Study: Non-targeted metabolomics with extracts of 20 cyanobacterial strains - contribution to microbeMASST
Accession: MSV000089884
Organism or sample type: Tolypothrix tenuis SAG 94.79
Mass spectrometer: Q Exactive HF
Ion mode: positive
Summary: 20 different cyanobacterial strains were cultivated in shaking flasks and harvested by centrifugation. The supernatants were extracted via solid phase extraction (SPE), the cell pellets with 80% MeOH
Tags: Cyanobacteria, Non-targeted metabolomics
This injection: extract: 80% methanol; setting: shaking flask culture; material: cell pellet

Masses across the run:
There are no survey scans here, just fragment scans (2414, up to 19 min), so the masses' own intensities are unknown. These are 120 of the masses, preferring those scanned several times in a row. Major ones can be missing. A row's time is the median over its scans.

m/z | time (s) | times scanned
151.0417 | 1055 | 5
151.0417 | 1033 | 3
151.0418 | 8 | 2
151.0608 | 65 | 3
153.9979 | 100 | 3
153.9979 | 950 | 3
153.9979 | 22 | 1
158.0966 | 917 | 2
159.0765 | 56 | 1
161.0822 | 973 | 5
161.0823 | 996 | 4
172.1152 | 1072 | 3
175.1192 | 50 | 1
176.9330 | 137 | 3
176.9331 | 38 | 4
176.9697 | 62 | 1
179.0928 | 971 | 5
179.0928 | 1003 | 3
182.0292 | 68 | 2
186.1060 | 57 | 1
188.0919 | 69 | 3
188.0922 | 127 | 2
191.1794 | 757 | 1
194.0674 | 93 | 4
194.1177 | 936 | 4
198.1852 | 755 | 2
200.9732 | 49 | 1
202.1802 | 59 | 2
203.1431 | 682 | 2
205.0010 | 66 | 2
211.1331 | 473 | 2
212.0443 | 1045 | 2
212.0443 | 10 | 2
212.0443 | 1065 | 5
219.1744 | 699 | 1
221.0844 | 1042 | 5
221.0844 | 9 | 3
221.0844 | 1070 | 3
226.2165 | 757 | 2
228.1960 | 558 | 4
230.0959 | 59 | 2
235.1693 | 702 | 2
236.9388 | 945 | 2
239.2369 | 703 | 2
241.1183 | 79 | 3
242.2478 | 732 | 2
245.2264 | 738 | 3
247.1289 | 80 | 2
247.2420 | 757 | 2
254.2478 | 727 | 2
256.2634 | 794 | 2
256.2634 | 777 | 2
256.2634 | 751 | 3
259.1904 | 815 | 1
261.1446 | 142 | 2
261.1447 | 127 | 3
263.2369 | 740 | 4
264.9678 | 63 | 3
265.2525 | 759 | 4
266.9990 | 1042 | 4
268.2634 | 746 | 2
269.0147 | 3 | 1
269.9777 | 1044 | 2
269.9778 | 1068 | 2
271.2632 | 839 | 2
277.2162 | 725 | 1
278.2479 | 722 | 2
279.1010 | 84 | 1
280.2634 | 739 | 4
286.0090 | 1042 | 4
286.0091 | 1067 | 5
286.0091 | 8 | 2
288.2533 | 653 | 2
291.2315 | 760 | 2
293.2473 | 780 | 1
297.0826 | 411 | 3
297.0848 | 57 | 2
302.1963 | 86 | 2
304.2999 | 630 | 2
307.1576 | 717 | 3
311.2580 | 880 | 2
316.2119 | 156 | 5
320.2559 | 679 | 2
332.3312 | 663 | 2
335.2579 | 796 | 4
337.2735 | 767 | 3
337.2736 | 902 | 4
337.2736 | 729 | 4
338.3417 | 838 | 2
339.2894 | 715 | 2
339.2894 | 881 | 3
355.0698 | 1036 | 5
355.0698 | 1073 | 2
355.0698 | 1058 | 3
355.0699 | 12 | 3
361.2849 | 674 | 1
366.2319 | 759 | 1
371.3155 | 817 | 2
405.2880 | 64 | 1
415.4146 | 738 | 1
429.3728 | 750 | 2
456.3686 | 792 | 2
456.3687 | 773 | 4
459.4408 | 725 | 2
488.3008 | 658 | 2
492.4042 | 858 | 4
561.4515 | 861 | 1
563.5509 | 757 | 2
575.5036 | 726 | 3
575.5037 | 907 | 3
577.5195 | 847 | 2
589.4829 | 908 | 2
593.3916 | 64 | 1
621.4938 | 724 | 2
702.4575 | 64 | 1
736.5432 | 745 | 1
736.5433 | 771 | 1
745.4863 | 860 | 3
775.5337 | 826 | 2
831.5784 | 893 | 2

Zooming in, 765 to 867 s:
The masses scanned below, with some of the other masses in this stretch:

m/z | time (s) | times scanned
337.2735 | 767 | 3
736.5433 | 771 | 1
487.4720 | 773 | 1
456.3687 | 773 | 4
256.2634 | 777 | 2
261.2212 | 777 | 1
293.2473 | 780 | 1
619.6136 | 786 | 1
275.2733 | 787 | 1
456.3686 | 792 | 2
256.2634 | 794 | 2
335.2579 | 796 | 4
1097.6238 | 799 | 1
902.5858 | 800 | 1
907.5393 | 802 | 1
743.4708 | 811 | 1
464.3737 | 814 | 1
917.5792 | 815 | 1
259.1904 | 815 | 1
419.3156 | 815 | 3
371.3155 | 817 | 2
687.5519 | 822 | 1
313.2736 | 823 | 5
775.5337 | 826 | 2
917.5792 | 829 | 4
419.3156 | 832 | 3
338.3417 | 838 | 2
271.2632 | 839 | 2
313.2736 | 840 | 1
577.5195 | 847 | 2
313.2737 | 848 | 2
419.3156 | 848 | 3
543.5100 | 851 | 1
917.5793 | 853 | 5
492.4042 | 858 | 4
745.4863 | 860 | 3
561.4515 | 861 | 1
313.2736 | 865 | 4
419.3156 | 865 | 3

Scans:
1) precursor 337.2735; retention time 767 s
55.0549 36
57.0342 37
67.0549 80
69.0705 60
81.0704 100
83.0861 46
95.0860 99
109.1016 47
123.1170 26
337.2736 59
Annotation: Likely the lipid MG 18:2 (C21H38O4, [M+H-H2O]+).
Peak assignments: 55.0549: C4H7+ | 57.0342: C3H5O+ | 67.0549: C5H7+ | 69.0705: C5H9+ | 81.0704: C6H9+ | 83.0861: C6H11+ | 95.0860: C7H11+ | 109.1016: C8H13+ | 123.1170: C9H15+ | 337.2736: C21H37O3+ (precursor)

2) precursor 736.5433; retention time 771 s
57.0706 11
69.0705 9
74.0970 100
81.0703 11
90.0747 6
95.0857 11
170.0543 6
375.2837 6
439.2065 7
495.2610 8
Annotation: By mass alone: 95.0857 C7H11+, 81.0703 C6H9+, 74.0970 C4H12N+, 69.0705 C5H9+.

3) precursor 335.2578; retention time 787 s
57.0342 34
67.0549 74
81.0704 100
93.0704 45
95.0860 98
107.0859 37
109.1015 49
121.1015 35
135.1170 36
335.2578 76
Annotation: A weak lead: MG 18:3, C21H36O4, [M+H-H2O]+.
Peak assignments: 57.0342: C3H5O+ | 67.0549: C5H7+ | 81.0704: C6H9+ | 93.0704: C7H9+ | 95.0860: C7H11+ | 107.0859: C8H11+ | 109.1015: C8H13+ | 121.1015: C9H13+ | 135.1170: C10H15+ | 335.2578: C21H35O3+ (precursor)

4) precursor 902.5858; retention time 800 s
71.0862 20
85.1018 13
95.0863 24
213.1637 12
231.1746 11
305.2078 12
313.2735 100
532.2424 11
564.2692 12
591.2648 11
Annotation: Likely formula C56H76N4O6 ([M+H]+, ion C56H77N4O6+). Likely class: Tetrapyrroles and derivatives. What was isolated is the M+1 isotope of that ion.

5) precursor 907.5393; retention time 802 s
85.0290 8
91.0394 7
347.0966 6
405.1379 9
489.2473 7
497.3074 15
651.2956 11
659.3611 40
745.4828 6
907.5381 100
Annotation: By mass alone: 91.0394 C3H7O3+, 85.0290 C4H5O2+.

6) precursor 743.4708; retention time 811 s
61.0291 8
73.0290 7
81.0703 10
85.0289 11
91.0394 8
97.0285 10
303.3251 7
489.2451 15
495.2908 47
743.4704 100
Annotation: By mass alone: 97.0285 C5H5O2+, 91.0394 C3H7O3+, 85.0289 C4H5O2+, 81.0703 C6H9+, 73.0290 C3H5O2+.

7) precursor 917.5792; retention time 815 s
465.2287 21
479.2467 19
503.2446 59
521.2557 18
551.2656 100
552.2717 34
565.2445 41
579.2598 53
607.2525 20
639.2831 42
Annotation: Best ion formula, uncertain: C56H77N4O7+.
Candidates for C56H76N4O7 [M+H]+, with the chance of each: C=Cc1c(C)c2cc3nc(c4c5nc(cc6[nH]c(cc1[nH]2)c(C)c6CC)C(C)=C5C(=O)OC4(OC)C(=O)OC)C(CCC(=O)OCC=C(C)CCCC(C)CCCC(C)CCCC(C)C)C3C: 0.27 | C=Cc1c2[nH]c(c1C)C=C1N=C(C(=C(O)C(=O)OC)C3=NC(=CC4=NC(=C2)C(C)=C4CC)C(C)=C3C(=O)OC)C(CCC(=O)OCC=C(C)CCCC(C)CCCC(C)CCCC(C)C)C1C: 0.04 | something else: 0.69
Peak assignments: 551.2656: C33H35N4O4+ | 565.2445: C33H33N4O5+ | 639.2831: C36H39N4O7+

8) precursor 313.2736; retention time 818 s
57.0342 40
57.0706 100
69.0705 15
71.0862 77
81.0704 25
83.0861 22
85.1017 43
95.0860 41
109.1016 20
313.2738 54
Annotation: Likely the lipid MG 16:0 (C19H38O4, [M+H-H2O]+).
Peak assignments: 57.0342: C3H5O+ | 57.0706: C4H9+ | 69.0705: C5H9+ | 71.0862: C5H11+ | 81.0704: C6H9+ | 83.0861: C6H11+ | 85.1017: C6H13+ | 95.0860: C7H11+ | 109.1016: C8H13+ | 313.2738: C19H37O3+ (precursor)

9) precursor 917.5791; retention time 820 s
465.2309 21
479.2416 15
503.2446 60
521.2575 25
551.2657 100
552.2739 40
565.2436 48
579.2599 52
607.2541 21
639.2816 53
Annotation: Best ion formula, uncertain: C56H77N4O7+.
Candidates for C56H76N4O7 [M+H]+, with the chance of each: C=Cc1c(C)c2cc3nc(c4c5nc(cc6[nH]c(cc1[nH]2)c(C)c6CC)C(C)=C5C(=O)OC4(OC)C(=O)OC)C(CCC(=O)OCC=C(C)CCCC(C)CCCC(C)CCCC(C)C)C3C: 0.27 | C=Cc1c2[nH]c(c1C)C=C1N=C(C(=C(O)C(=O)OC)C3=NC(=CC4=NC(=C2)C(C)=C4CC)C(C)=C3C(=O)OC)C(CCC(=O)OCC=C(C)CCCC(C)CCCC(C)CCCC(C)C)C1C: 0.04 | something else: 0.69
Peak assignments: 479.2416: C27H33N3O5+• | 551.2657: C33H35N4O4+ | 552.2739: C33H36N4O4+• | 639.2816: C36H39N4O7+

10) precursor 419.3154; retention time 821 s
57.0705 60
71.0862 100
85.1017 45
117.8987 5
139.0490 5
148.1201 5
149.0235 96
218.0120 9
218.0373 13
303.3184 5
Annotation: By mass alone: 149.0235 C8H5O3+, 85.1017 C6H13+, 71.0862 C5H11+.

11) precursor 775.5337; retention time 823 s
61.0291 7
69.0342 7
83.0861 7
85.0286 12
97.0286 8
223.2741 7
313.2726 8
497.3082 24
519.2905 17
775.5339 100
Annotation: By mass alone: 97.0286 C5H5O2+, 85.0286 C4H5O2+, 83.0861 C6H11+, 61.0291 C2H5O2+.

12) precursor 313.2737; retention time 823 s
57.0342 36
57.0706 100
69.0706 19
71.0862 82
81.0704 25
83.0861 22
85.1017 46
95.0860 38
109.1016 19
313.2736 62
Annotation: Likely the lipid MG 16:0 (C19H38O4, [M+H-H2O]+).
Peak assignments: 57.0342: C3H5O+ | 57.0706: C4H9+ | 69.0706: C5H9+ | 71.0862: C5H11+ | 81.0704: C6H9+ | 83.0861: C6H11+ | 85.1017: C6H13+ | 95.0860: C7H11+ | 109.1016: C8H13+ | 313.2736: C19H37O3+ (precursor)

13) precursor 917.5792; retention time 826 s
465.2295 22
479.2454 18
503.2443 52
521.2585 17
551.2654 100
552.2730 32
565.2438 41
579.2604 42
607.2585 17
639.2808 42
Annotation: Best ion formula, uncertain: C56H77N4O7+.
Candidates for C56H76N4O7 [M+H]+, with the chance of each: C=Cc1c(C)c2cc3nc(c4c5nc(cc6[nH]c(cc1[nH]2)c(C)c6CC)C(C)=C5C(=O)OC4(OC)C(=O)OC)C(CCC(=O)OCC=C(C)CCCC(C)CCCC(C)CCCC(C)C)C3C: 0.27 | C=Cc1c2[nH]c(c1C)C=C1N=C(C(=C(O)C(=O)OC)C3=NC(=CC4=NC(=C2)C(C)=C4CC)C(C)=C3C(=O)OC)C(CCC(=O)OCC=C(C)CCCC(C)CCCC(C)CCCC(C)C)C1C: 0.04 | something else: 0.69
Peak assignments: 521.2585: C34H35NO4+• | 551.2654: C33H35N4O4+ | 552.2730: C30H38N3O7+ | 579.2604: C34H35N4O5+

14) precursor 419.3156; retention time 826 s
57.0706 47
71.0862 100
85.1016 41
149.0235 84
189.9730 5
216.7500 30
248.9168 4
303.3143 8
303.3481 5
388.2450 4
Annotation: By mass alone: 149.0235 C8H5O3+, 85.1016 C6H13+, 71.0862 C5H11+.

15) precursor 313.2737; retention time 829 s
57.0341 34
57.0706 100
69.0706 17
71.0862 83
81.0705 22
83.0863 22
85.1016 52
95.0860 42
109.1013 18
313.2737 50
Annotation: Likely the lipid MG 16:0 (C19H38O4, [M+H-H2O]+).
Peak assignments: 57.0341: C3H5O+ | 57.0706: C4H9+ | 69.0706: C5H9+ | 71.0862: C5H11+ | 81.0705: C6H9+ | 83.0863: C6H11+ | 85.1016: C6H13+ | 95.0860: C7H11+ | 109.1013: C8H13+ | 313.2737: C19H37O3+ (precursor)

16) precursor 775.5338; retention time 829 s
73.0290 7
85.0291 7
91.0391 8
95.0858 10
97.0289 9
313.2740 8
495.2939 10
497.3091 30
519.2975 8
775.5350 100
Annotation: By mass alone: 97.0289 C5H5O2+, 95.0858 C7H11+, 91.0391 C3H7O3+, 85.0291 C4H5O2+, 73.0290 C3H5O2+.

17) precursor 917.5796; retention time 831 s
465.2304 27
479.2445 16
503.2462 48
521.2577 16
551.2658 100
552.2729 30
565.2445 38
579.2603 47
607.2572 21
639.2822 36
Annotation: Best ion formula, uncertain: C56H77N4O7+.
Candidates for C56H76N4O7 [M+H]+, with the chance of each: C=Cc1c(C)c2cc3nc(c4c5nc(cc6[nH]c(cc1[nH]2)c(C)c6CC)C(C)=C5C(=O)OC4(OC)C(=O)OC)C(CCC(=O)OCC=C(C)CCCC(C)CCCC(C)CCCC(C)C)C3C: 0.27 | C=Cc1c2[nH]c(c1C)C=C1N=C(C(=C(O)C(=O)OC)C3=NC(=CC4=NC(=C2)C(C)=C4CC)C(C)=C3C(=O)OC)C(CCC(=O)OCC=C(C)CCCC(C)CCCC(C)CCCC(C)C)C1C: 0.04 | something else: 0.69
Peak assignments: 465.2304: C29H29N4O2+ | 503.2462: C32H31N4O2+ | 551.2658: C33H35N4O4+ | 552.2729: C30H38N3O7+ | 565.2445: C33H33N4O5+ | 579.2603: C34H35N4O5+ | 607.2572: C35H35N4O6+ | 639.2822: C36H39N4O7+

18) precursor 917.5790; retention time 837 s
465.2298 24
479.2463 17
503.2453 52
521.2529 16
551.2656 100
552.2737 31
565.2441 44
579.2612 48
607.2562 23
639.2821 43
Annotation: Best ion formula, uncertain: C56H77N4O7+.
Candidates for C56H76N4O7 [M+H]+, with the chance of each: C=Cc1c(C)c2cc3nc(c4c5nc(cc6[nH]c(cc1[nH]2)c(C)c6CC)C(C)=C5C(=O)OC4(OC)C(=O)OC)C(CCC(=O)OCC=C(C)CCCC(C)CCCC(C)CCCC(C)C)C3C: 0.27 | C=Cc1c2[nH]c(c1C)C=C1N=C(C(=C(O)C(=O)OC)C3=NC(=CC4=NC(=C2)C(C)=C4CC)C(C)=C3C(=O)OC)C(CCC(=O)OCC=C(C)CCCC(C)CCCC(C)CCCC(C)C)C1C: 0.04 | something else: 0.69
Peak assignments: 479.2463: C30H31N4O2+ | 521.2529: C29H35N3O6+• | 551.2656: C33H35N4O4+ | 552.2737: C33H36N4O4+• | 579.2612: C34H35N4O5+ | 607.2562: C35H35N4O6+ | 639.2821: C36H39N4O7+

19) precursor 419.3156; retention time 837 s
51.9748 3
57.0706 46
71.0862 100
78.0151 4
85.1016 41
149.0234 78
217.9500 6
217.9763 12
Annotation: By mass alone: 149.0234 C8H5O3+, 85.1016 C6H13+, 71.0862 C5H11+.

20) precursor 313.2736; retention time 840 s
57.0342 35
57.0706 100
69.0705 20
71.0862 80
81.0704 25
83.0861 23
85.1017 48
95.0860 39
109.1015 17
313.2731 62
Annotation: Likely the lipid MG 16:0 (C19H38O4, [M+H-H2O]+).
Peak assignments: 57.0342: C3H5O+ | 57.0706: C4H9+ | 69.0705: C5H9+ | 71.0862: C5H11+ | 81.0704: C6H9+ | 83.0861: C6H11+ | 85.1017: C6H13+ | 95.0860: C7H11+ | 109.1015: C8H13+ | 313.2731: C19H37O3+ (precursor)

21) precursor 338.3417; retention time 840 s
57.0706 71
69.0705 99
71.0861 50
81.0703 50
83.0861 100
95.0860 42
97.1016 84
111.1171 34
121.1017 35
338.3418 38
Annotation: Likely formula C22H43NO ([M+H]+, ion C22H44NO+). Likely class: Fatty Acyls.
Peak assignments: 57.0706: C4H9+ | 69.0705: C5H9+ | 71.0861: C5H11+ | 81.0703: C6H9+ | 83.0861: C6H11+ | 95.0860: C7H11+ | 97.1016: C7H13+ | 111.1171: C8H15+ | 121.1017: C9H13+ | 338.3418: C22H44NO+ (precursor)

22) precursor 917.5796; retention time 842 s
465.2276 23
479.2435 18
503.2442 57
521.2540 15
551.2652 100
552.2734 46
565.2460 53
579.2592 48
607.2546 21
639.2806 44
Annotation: Best ion formula, uncertain: C56H77N4O7+.
Candidates for C56H76N4O7 [M+H]+, with the chance of each: C=Cc1c(C)c2cc3nc(c4c5nc(cc6[nH]c(cc1[nH]2)c(C)c6CC)C(C)=C5C(=O)OC4(OC)C(=O)OC)C(CCC(=O)OCC=C(C)CCCC(C)CCCC(C)CCCC(C)C)C3C: 0.27 | C=Cc1c2[nH]c(c1C)C=C1N=C(C(=C(O)C(=O)OC)C3=NC(=CC4=NC(=C2)C(C)=C4CC)C(C)=C3C(=O)OC)C(CCC(=O)OCC=C(C)CCCC(C)CCCC(C)CCCC(C)C)C1C: 0.04 | something else: 0.69
Peak assignments: 465.2276: C28H33O6+ | 479.2435: C29H35O6+ | 521.2540: C31H37O7+ | 551.2652: C30H37N3O7+• | 552.2734: C30H38N3O7+ | 565.2460: C33H33N4O5+

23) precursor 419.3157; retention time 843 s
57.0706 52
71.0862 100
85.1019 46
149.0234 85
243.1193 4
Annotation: By mass alone: 149.0234 C8H5O3+, 85.1019 C6H13+, 71.0862 C5H11+.

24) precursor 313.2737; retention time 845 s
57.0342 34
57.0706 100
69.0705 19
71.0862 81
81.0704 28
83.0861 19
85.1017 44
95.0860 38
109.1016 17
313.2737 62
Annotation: Likely the lipid MG 16:0 (C19H38O4, [M+H-H2O]+).
Peak assignments: 57.0342: C3H5O+ | 57.0706: C4H9+ | 69.0705: C5H9+ | 71.0862: C5H11+ | 81.0704: C6H9+ | 83.0861: C6H11+ | 85.1017: C6H13+ | 95.0860: C7H11+ | 109.1016: C8H13+ | 313.2737: C19H37O3+ (precursor)

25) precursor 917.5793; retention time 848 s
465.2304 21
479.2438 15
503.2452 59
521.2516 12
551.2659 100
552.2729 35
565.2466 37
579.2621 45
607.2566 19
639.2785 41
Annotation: Best ion formula, uncertain: C56H77N4O7+.
Candidates for C56H76N4O7 [M+H]+, with the chance of each: C=Cc1c(C)c2cc3nc(c4c5nc(cc6[nH]c(cc1[nH]2)c(C)c6CC)C(C)=C5C(=O)OC4(OC)C(=O)OC)C(CCC(=O)OCC=C(C)CCCC(C)CCCC(C)CCCC(C)C)C3C: 0.27 | C=Cc1c2[nH]c(c1C)C=C1N=C(C(=C(O)C(=O)OC)C3=NC(=CC4=NC(=C2)C(C)=C4CC)C(C)=C3C(=O)OC)C(CCC(=O)OCC=C(C)CCCC(C)CCCC(C)CCCC(C)C)C1C: 0.04 | something else: 0.69
Peak assignments: 465.2304: C29H29N4O2+ | 479.2438: C29H35O6+ | 551.2659: C33H35N4O4+ | 552.2729: C30H38N3O7+ | 565.2466: C33H33N4O5+ | 579.2621: C34H35N4O5+ | 607.2566: C35H35N4O6+

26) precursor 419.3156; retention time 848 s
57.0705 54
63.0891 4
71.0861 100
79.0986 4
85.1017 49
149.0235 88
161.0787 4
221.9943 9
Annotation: By mass alone: 149.0235 C8H5O3+, 85.1017 C6H13+, 71.0861 C5H11+.

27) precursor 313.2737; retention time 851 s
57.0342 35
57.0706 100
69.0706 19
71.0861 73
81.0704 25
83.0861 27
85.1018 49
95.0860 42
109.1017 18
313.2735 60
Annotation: Likely the lipid MG 16:0 (C19H38O4, [M+H-H2O]+).
Peak assignments: 57.0342: C3H5O+ | 57.0706: C4H9+ | 69.0706: C5H9+ | 71.0861: C5H11+ | 81.0704: C6H9+ | 83.0861: C6H11+ | 85.1018: C6H13+ | 95.0860: C7H11+ | 109.1017: C8H13+ | 313.2735: C19H37O3+ (precursor)

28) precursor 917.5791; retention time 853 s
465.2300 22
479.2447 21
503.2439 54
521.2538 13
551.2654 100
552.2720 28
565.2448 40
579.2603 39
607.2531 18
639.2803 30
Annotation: Best ion formula, uncertain: C56H77N4O7+.
Candidates for C56H76N4O7 [M+H]+, with the chance of each: C=Cc1c(C)c2cc3nc(c4c5nc(cc6[nH]c(cc1[nH]2)c(C)c6CC)C(C)=C5C(=O)OC4(OC)C(=O)OC)C(CCC(=O)OCC=C(C)CCCC(C)CCCC(C)CCCC(C)C)C3C: 0.27 | C=Cc1c2[nH]c(c1C)C=C1N=C(C(=C(O)C(=O)OC)C3=NC(=CC4=NC(=C2)C(C)=C4CC)C(C)=C3C(=O)OC)C(CCC(=O)OCC=C(C)CCCC(C)CCCC(C)CCCC(C)C)C1C: 0.04 | something else: 0.69
Peak assignments: 465.2300: C29H29N4O2+ | 503.2439: C31H35O6+ | 521.2538: C31H37O7+ | 551.2654: C33H35N4O4+ | 552.2720: C30H38N3O7+ | 565.2448: C33H33N4O5+ | 579.2603: C34H35N4O5+

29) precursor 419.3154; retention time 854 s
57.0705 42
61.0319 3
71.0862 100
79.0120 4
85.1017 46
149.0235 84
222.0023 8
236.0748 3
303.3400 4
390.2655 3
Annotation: Ranked ion formulas (unconfirmed): C26H43O4+ 0.86. The first would be C26H42O4 as [M+H]+. Assuming C26H43O4+: peaks explained: 149.0235 C8H5O3+, 85.1017 C6H13+, 71.0862 C5H11+, 57.0705 C4H9+.

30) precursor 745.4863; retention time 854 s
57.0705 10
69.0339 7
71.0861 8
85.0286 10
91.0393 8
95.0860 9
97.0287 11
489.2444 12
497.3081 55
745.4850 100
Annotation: By mass alone: 97.0287 C5H5O2+, 95.0860 C7H11+, 91.0393 C3H7O3+, 85.0286 C4H5O2+, 71.0861 C5H11+, 69.0339 C4H5O+, 57.0705 C4H9+.

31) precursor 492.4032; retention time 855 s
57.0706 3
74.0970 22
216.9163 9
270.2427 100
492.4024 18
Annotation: Likely formula C28H55NO4 ([M+Na]+, ion C28H55NNaO4+). This ion alone may not settle the call.
Peak assignments: 74.0970: C4H12N+ | 270.2427: C16H32NO2+ | 492.4024: C28H55NNaO4+ (precursor)

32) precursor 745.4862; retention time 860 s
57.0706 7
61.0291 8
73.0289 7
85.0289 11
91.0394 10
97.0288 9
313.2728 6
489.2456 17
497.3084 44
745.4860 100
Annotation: By mass alone: 97.0288 C5H5O2+, 91.0394 C3H7O3+, 85.0289 C4H5O2+, 73.0289 C3H5O2+.

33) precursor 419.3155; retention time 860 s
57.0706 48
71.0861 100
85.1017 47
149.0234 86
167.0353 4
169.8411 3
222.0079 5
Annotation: By mass alone: 149.0234 C8H5O3+, 85.1017 C6H13+, 71.0861 C5H11+.

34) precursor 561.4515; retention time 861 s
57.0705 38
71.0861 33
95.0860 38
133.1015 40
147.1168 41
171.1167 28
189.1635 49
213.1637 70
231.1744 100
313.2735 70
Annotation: Likely formula C35H60O5 ([M+H]+, ion C35H61O5+). Likely class: Glycerolipids.
Peak assignments: 57.0705: C4H9+ | 71.0861: C5H11+ | 95.0860: C7H11+ | 133.1015: C10H13+ | 147.1168: C11H15+ | 171.1167: C13H15+ | 189.1635: C14H21+ | 213.1637: C16H21+ | 231.1744: C16H23O+

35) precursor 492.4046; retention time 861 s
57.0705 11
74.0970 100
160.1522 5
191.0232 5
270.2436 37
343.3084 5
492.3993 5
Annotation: Best ion formula, uncertain: C30H54NO4+. This scan alone may not settle the call.
Peak assignments: 57.0705: C4H9+ | 270.2436: C16H32NO2+

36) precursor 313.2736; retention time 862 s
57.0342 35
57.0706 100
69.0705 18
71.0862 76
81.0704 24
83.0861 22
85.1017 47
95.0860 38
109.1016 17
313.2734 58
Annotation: Likely the lipid MG 16:0 (C19H38O4, [M+H-H2O]+).
Peak assignments: 57.0342: C3H5O+ | 57.0706: C4H9+ | 69.0705: C5H9+ | 71.0862: C5H11+ | 81.0704: C6H9+ | 83.0861: C6H11+ | 85.1017: C6H13+ | 95.0860: C7H11+ | 109.1016: C8H13+ | 313.2734: C19H37O3+ (precursor)

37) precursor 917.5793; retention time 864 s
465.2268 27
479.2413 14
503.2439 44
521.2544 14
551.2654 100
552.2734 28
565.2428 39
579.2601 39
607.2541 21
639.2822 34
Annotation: Best ion formula, uncertain: C56H77N4O7+.
Candidates for C56H76N4O7 [M+H]+, with the chance of each: C=Cc1c(C)c2cc3nc(c4c5nc(cc6[nH]c(cc1[nH]2)c(C)c6CC)C(C)=C5C(=O)OC4(OC)C(=O)OC)C(CCC(=O)OCC=C(C)CCCC(C)CCCC(C)CCCC(C)C)C3C: 0.27 | C=Cc1c2[nH]c(c1C)C=C1N=C(C(=C(O)C(=O)OC)C3=NC(=CC4=NC(=C2)C(C)=C4CC)C(C)=C3C(=O)OC)C(CCC(=O)OCC=C(C)CCCC(C)CCCC(C)CCCC(C)C)C1C: 0.04 | something else: 0.69
Peak assignments: 465.2268: C26H31N3O5+• | 503.2439: C31H35O6+ | 521.2544: C31H37O7+ | 551.2654: C33H35N4O4+ | 552.2734: C30H38N3O7+ | 639.2822: C36H39N4O7+

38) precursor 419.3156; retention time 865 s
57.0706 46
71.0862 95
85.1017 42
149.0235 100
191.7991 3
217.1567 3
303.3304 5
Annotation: By mass alone: 149.0235 C8H5O3+, 85.1017 C6H13+, 71.0862 C5H11+.

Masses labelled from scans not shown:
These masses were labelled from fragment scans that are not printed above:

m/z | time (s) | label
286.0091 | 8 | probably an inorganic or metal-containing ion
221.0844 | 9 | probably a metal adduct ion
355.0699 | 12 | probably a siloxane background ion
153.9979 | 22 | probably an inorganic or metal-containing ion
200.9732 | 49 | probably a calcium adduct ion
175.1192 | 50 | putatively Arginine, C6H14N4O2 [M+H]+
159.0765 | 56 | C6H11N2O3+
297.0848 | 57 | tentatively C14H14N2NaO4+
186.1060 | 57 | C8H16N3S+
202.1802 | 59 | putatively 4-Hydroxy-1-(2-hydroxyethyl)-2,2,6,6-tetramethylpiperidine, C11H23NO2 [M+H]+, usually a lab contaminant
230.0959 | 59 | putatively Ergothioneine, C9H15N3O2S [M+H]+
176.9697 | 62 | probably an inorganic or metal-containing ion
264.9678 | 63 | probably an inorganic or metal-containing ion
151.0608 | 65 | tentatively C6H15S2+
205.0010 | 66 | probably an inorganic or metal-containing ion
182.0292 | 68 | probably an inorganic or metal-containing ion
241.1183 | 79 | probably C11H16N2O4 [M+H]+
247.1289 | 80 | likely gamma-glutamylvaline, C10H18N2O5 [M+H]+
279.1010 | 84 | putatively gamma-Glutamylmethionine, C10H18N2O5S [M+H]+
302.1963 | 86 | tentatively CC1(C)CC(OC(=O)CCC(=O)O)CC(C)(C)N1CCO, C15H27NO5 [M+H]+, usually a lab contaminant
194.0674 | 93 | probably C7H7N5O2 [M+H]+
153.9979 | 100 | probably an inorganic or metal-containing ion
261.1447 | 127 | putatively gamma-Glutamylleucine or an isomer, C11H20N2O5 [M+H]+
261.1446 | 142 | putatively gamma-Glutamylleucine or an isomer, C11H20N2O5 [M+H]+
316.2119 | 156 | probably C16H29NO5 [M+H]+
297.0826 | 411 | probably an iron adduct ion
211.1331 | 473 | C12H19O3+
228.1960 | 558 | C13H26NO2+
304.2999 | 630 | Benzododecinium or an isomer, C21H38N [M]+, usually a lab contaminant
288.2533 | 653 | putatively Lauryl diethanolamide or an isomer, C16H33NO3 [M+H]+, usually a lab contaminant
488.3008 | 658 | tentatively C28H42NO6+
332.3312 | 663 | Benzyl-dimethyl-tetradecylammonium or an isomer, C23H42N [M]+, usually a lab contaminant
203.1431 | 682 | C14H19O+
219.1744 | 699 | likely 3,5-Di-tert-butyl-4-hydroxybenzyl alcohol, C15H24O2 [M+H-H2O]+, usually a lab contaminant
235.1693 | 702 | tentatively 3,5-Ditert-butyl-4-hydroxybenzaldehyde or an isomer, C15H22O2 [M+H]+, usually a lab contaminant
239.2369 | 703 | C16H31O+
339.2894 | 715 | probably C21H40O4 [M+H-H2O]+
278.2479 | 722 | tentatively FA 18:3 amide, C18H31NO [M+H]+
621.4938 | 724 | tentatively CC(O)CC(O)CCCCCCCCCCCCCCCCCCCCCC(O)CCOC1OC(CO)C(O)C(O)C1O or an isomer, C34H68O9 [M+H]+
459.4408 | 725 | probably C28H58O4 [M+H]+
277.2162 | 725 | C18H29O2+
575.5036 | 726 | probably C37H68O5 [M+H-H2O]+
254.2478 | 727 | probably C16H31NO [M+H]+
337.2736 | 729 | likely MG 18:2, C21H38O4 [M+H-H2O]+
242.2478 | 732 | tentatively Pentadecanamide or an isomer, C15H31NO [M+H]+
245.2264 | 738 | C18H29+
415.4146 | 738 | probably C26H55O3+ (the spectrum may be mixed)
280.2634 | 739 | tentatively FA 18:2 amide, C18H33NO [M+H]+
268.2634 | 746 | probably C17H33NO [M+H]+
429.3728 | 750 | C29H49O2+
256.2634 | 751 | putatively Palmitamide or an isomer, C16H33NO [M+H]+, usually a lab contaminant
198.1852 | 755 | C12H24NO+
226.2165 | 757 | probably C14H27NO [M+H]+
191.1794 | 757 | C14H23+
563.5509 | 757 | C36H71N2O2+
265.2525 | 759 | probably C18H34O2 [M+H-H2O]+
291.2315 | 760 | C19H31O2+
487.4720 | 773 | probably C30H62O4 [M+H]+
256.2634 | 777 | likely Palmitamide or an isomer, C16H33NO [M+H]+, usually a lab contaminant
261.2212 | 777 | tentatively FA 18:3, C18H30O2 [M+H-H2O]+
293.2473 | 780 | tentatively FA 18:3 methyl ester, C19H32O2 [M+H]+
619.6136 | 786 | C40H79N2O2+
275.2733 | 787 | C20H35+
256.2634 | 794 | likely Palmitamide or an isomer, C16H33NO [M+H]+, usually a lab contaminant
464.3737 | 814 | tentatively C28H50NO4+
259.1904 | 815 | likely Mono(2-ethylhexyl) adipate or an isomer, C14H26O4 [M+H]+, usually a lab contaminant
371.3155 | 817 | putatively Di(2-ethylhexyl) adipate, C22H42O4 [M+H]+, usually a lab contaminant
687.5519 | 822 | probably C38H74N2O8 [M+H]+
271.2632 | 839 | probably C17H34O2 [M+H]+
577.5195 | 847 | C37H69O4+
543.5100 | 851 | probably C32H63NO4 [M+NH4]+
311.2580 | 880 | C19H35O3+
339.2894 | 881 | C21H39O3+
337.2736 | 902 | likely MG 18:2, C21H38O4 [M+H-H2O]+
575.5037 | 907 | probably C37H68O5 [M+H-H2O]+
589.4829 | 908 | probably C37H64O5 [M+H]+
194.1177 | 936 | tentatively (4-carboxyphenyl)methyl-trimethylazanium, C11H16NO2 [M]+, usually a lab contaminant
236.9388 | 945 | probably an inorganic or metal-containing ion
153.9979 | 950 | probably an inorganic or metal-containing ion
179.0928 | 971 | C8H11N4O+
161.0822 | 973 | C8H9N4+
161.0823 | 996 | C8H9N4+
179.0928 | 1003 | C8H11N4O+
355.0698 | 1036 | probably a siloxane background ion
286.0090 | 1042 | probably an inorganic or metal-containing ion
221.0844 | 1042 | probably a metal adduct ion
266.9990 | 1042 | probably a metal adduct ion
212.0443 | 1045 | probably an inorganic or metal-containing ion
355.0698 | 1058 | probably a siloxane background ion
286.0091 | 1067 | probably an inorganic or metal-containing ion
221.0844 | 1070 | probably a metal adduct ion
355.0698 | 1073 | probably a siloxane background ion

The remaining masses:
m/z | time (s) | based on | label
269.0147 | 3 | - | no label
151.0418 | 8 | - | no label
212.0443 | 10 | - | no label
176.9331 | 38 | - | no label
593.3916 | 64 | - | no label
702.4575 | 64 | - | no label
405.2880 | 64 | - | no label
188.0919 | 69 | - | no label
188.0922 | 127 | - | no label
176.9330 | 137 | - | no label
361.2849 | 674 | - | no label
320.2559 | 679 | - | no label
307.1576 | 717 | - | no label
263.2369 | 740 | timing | probably [M+H-NH3]+ of the molecule that gives 280.2634 (tentatively FA 18:2 amide)
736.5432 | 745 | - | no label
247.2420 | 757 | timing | probably [M+H-2H2O]+ of the molecule that gives 265.2525 (C18H34O2)
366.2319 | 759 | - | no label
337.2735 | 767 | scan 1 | likely MG 18:2, C21H38O4 [M+H-H2O]+
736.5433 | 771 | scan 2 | no label
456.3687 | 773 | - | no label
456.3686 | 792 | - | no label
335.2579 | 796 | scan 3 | tentatively MG 18:3, C21H36O4 [M+H-H2O]+
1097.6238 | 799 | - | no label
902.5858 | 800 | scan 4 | perhaps an isotope peak of C56H77N4O6+
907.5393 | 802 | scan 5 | no label
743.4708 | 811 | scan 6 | no label
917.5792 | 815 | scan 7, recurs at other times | tentatively C56H77N4O7+ (perhaps background, or a peak's tail)
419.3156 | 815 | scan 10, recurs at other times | no label (perhaps background, or a peak's tail)
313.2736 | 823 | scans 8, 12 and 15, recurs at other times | likely MG 16:0, C19H38O4 [M+H-H2O]+ (perhaps background, or a peak's tail)
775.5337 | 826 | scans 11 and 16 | no label
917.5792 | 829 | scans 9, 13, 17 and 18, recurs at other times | tentatively C56H77N4O7+ (perhaps background, or a peak's tail)
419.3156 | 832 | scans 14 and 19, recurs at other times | no label (perhaps background, or a peak's tail)
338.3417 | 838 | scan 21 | probably C22H43NO [M+H]+
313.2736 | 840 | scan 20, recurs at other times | likely MG 16:0, C19H38O4 [M+H-H2O]+ (perhaps background, or a peak's tail)
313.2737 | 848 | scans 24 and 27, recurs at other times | likely MG 16:0, C19H38O4 [M+H-H2O]+ (perhaps background, or a peak's tail)
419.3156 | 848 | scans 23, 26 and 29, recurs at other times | no label (perhaps background, or a peak's tail)
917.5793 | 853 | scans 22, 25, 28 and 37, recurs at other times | tentatively C56H77N4O7+ (perhaps background, or a peak's tail)
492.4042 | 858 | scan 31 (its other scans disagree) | probably C28H55NO4 [M+Na]+
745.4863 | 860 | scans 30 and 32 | no label
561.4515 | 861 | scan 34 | probably C35H60O5 [M+H]+
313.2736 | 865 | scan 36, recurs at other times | likely MG 16:0, C19H38O4 [M+H-H2O]+ (perhaps background, or a peak's tail)
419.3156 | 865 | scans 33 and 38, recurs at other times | no label (perhaps background, or a peak's tail)
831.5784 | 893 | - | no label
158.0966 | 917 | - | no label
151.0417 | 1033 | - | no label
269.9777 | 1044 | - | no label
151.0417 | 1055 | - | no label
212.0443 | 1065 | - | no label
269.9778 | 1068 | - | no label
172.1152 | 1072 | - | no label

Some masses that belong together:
- At 739 s, 2 masses probably come from one molecule, tentatively FA 18:2 amide (C18H33NO): 280.2634 [M+H]+ and 263.2369 [M+H-NH3]+.
- At 759 s, 2 masses probably come from one molecule, C18H34O2: 265.2525 [M+H-H2O]+ and 247.2420 [M+H-2H2O]+.